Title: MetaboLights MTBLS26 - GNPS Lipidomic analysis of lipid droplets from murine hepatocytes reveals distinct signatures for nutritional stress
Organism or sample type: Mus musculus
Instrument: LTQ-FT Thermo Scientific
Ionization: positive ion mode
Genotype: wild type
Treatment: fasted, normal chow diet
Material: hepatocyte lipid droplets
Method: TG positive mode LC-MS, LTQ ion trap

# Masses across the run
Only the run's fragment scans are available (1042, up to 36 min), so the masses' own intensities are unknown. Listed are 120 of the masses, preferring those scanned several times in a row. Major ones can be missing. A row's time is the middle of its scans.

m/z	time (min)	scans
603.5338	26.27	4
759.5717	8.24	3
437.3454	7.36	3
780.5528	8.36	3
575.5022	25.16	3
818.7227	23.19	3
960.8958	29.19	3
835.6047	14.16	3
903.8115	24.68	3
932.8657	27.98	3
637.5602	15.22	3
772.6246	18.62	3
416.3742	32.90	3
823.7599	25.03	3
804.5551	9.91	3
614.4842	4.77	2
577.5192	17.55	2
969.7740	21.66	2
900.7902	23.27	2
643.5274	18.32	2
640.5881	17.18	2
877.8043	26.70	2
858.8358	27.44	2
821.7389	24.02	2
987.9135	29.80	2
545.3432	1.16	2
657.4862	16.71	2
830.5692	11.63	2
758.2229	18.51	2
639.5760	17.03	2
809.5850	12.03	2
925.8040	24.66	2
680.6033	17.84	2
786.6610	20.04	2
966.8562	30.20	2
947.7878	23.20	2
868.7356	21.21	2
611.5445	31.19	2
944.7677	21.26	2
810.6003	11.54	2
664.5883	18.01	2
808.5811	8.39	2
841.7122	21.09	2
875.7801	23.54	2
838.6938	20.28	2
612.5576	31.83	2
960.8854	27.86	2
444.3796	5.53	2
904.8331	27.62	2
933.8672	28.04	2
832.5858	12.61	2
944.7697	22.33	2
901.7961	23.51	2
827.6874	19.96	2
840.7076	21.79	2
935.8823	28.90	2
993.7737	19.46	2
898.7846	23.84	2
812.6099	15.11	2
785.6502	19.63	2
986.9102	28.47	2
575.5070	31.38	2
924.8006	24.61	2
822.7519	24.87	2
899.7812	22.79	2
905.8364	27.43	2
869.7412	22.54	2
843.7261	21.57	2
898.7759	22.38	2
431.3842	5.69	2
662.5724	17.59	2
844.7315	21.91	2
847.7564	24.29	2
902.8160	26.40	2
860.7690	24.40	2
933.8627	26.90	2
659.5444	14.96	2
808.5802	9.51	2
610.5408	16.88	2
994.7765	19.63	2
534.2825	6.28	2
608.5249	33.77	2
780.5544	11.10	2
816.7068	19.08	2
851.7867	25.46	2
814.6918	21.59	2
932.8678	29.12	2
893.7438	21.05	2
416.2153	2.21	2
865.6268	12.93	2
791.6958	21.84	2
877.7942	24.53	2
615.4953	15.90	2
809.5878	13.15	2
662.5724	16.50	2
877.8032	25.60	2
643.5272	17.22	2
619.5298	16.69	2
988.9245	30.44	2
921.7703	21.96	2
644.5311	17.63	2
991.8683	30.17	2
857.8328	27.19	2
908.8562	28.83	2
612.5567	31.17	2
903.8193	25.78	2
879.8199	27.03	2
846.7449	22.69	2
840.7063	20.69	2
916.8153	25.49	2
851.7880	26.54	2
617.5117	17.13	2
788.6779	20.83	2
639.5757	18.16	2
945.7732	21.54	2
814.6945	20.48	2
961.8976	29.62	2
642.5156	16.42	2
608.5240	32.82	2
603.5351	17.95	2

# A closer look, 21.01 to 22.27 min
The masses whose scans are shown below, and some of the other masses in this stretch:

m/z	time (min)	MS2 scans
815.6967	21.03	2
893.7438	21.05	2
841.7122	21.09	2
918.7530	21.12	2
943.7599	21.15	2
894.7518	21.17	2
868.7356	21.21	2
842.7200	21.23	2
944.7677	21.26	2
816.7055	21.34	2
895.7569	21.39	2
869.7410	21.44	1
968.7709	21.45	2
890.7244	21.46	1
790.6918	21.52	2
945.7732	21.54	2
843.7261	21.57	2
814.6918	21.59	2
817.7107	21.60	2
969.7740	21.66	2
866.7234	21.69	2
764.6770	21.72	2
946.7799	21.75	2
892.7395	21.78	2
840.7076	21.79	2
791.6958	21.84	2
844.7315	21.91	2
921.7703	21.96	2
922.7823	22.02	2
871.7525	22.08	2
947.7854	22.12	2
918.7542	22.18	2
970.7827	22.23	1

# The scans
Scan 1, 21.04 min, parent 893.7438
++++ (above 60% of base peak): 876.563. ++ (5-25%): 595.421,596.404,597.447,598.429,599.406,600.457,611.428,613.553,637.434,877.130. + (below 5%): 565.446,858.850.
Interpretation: Tentative composition C57H98NO6+. The selected precursor is its M+1 isotope peak.

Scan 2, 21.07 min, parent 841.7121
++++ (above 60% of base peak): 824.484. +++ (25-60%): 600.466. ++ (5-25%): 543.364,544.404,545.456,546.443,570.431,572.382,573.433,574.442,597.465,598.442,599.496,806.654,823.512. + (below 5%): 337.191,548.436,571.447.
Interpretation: Tentative composition C53H94NO6+. The selected precursor is its M+1 isotope peak.

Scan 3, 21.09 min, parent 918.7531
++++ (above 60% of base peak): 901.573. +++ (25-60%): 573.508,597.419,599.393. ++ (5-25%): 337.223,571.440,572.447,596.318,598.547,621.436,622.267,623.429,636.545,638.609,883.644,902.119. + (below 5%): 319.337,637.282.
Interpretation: Tentative composition C59H100NO6+. Some main peaks are unassigned, so the spectrum may be mixed.

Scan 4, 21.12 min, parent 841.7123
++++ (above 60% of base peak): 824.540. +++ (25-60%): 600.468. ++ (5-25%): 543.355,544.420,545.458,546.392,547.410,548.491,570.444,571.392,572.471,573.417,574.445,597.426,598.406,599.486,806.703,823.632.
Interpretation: Tentative composition C53H94NO6+. The selected precursor is its M+1 isotope peak.

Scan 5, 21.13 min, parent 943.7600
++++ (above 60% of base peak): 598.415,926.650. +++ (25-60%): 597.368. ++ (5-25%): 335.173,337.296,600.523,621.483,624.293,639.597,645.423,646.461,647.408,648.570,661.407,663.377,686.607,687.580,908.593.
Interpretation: Tentative composition C61H100NO6+. The selected precursor is its M+1 isotope peak.

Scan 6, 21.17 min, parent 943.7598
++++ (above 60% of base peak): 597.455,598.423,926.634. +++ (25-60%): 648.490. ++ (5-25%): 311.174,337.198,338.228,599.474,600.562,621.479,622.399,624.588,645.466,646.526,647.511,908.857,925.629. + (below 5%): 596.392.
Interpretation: Tentative composition C61H100NO6+. The selected precursor is its M+1 isotope peak. Confidence 0.67.

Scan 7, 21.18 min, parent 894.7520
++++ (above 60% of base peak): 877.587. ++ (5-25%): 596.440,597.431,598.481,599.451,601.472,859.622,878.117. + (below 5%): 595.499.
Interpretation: Tentative composition C57H100NO6+. A better scan would help confirm this. Some main peaks are unassigned, so the spectrum may be mixed.

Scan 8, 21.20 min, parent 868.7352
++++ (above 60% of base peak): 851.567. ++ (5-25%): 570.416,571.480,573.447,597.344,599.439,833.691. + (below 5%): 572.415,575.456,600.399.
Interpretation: Tentative composition C55H98NO6+. Some main peaks are unassigned, so the spectrum may be mixed.

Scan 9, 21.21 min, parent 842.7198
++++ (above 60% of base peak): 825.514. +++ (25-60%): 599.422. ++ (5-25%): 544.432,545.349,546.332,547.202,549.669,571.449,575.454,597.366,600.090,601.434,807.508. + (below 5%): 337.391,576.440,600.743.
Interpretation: Tentative composition C53H96NO6+. A better scan would help confirm this. Some main peaks are unassigned, so the spectrum may be mixed.

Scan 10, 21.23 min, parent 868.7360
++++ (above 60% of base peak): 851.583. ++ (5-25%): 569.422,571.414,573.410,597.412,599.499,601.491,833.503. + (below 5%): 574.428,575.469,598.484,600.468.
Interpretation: Tentative composition C55H98NO6+. A better scan would help confirm this. Some main peaks are unassigned, so the spectrum may be mixed.

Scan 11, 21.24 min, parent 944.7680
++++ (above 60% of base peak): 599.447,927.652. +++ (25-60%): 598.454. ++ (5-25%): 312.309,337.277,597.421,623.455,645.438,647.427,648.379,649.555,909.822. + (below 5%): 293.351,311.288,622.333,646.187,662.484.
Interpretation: Tentative composition C61H102NO6+. Confidence 0.57.
Assigned peaks: 599.447 C41H59O3+ | 647.427 C41H59O6+ | 649.555 C44H73O3+ | 662.484 C42H64NO5+

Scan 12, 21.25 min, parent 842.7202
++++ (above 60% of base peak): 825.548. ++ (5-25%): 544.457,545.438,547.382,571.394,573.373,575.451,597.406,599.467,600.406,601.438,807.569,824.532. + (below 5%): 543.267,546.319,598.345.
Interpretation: Tentative composition C53H96NO6+. A better scan would help confirm this. Some main peaks are unassigned, so the spectrum may be mixed.

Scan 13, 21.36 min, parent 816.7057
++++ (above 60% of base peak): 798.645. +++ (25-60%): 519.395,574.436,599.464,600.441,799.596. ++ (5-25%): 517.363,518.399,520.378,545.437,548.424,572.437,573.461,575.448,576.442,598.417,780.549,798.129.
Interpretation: Tentative composition C51H94NO6+. A better scan would help confirm this. Some main peaks are unassigned, so the spectrum may be mixed.

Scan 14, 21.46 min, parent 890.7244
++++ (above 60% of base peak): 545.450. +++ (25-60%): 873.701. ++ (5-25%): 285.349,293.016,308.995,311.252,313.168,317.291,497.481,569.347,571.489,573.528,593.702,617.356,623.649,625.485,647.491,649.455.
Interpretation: Tentative composition C57H96NO6+. Some main peaks are unassigned, so the spectrum may be mixed.

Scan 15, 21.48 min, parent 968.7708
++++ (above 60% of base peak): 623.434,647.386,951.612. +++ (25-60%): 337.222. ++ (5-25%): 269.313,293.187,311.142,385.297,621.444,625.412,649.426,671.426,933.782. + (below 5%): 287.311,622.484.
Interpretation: Tentative composition C63H102NO6+. A better scan would help confirm this. Some main peaks are unassigned, so the spectrum may be mixed.

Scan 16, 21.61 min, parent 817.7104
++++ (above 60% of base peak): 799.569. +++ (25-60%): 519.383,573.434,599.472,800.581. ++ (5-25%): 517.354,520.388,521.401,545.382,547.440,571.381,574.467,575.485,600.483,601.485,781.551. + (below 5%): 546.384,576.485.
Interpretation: Tentative composition C51H94NO6+. The selected precursor is its M+1 isotope peak.

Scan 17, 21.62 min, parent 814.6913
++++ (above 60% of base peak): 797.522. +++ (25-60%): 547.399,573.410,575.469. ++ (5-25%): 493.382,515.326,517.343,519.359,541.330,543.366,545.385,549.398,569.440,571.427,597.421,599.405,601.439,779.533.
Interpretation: Tentative composition C51H92NO6+.

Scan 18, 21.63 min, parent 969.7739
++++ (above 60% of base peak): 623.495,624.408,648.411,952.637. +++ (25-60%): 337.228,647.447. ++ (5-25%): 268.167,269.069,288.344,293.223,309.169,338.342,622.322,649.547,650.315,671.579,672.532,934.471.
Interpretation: Tentative composition C63H102NO6+. The selected precursor is its M+1 isotope peak.

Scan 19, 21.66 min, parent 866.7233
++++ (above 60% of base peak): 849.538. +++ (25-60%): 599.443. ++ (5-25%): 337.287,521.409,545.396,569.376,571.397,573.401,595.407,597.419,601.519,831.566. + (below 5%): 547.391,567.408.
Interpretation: Tentative composition C55H96NO6+. A better scan would help confirm this. Some main peaks are unassigned, so the spectrum may be mixed.

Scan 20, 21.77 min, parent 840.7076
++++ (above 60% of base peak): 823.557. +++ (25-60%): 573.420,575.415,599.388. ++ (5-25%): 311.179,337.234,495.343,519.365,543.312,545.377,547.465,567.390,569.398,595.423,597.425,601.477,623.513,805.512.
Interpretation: Tentative composition C53H94NO6+. Some main peaks are unassigned, so the spectrum may be mixed.

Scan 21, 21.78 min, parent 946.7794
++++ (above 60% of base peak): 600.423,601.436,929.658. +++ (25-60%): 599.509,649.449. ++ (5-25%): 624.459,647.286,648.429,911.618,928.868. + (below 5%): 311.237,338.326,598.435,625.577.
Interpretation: Tentative composition C61H104NO6+. Confidence 0.57.
Assigned peaks: 311.237 C22H31O+ | 600.423 C36H58NO6+ | 624.459 C39H62NO5+ | 625.577 C39H77O5+ | 649.449 C41H61O6+

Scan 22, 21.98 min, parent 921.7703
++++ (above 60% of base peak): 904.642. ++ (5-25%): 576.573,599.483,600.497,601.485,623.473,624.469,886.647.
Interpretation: Tentative composition C59H102NO6+. The selected precursor is its M+1 isotope peak.

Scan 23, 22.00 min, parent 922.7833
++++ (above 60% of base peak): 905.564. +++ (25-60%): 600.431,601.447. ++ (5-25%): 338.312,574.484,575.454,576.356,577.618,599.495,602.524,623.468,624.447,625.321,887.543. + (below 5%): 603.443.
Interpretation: Tentative composition C59H104NO6+. Some main peaks are unassigned, so the spectrum may be mixed.

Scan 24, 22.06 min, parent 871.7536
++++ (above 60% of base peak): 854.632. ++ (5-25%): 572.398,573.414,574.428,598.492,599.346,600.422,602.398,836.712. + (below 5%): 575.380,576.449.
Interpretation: Tentative composition C55H100NO6+. The selected precursor is its M+1 isotope peak.

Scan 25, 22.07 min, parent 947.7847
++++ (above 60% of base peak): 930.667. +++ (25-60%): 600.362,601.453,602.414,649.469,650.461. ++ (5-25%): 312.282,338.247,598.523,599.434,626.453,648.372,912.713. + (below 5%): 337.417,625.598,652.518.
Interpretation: Tentative composition C61H104NO6+. The selected precursor is its M+1 isotope peak.

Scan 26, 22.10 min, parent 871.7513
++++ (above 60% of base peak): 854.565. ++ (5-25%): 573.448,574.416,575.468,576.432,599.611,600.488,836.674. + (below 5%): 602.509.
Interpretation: Tentative composition C55H100NO6+. The selected precursor is its M+1 isotope peak.

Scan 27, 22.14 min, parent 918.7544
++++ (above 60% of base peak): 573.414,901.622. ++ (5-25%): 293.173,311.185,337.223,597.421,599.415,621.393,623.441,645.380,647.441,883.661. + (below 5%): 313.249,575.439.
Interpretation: Tentative composition C59H100NO6+. A better scan would help confirm this. Confidence 0.79.
Assigned peaks: 293.173 C17H25O4+ | 311.185 C17H27O5+ | 573.414 C35H57O6+ | 597.421 C37H57O6+

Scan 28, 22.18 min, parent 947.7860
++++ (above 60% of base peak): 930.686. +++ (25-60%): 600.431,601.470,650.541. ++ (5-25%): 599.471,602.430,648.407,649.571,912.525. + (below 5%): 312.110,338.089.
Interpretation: Tentative composition C61H104NO6+. The selected precursor is its M+1 isotope peak. Confidence 0.72.

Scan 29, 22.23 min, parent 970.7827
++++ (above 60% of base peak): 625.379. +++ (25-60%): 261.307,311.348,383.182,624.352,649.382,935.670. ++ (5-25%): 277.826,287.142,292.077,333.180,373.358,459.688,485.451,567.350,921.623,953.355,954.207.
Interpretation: Tentative composition C63H104NO6+. A better scan would help confirm this. Some main peaks are unassigned, so the spectrum may be mixed.

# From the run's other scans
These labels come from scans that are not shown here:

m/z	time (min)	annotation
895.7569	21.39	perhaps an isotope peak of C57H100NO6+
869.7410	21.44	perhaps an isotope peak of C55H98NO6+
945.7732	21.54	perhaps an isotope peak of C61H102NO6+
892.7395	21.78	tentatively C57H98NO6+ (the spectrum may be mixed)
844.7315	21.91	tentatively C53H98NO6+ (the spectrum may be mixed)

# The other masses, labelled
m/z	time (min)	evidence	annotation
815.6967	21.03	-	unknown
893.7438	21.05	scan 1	perhaps an isotope peak of C57H98NO6+
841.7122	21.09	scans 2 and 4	perhaps an isotope peak of C53H94NO6+
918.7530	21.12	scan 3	tentatively C59H100NO6+ (the spectrum may be mixed)
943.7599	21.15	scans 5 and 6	perhaps an isotope peak of C61H100NO6+
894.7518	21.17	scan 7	tentatively C57H100NO6+ (the spectrum may be mixed)
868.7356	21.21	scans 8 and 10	tentatively C55H98NO6+ (the spectrum may be mixed)
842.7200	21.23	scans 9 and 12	tentatively C53H96NO6+ (the spectrum may be mixed)
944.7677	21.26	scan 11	tentatively C61H102NO6+
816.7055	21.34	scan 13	tentatively C51H94NO6+ (the spectrum may be mixed)
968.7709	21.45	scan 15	tentatively C63H102NO6+ (the spectrum may be mixed)
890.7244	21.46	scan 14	tentatively C57H96NO6+ (the spectrum may be mixed)
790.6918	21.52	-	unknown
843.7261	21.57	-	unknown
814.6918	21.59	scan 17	tentatively C51H92NO6+
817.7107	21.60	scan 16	perhaps an isotope peak of C51H94NO6+
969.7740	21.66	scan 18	perhaps an isotope peak of C63H102NO6+
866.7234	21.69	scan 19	tentatively C55H96NO6+ (the spectrum may be mixed)
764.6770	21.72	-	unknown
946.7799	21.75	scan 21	tentatively C61H104NO6+
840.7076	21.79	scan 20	tentatively C53H94NO6+ (the spectrum may be mixed)
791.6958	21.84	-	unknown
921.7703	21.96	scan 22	perhaps an isotope peak of C59H102NO6+
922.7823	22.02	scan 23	tentatively C59H104NO6+ (the spectrum may be mixed)
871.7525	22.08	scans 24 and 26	perhaps an isotope peak of C55H100NO6+
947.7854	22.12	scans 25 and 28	perhaps an isotope peak of C61H104NO6+
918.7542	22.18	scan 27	tentatively C59H100NO6+
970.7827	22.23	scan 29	tentatively C63H104NO6+ (the spectrum may be mixed)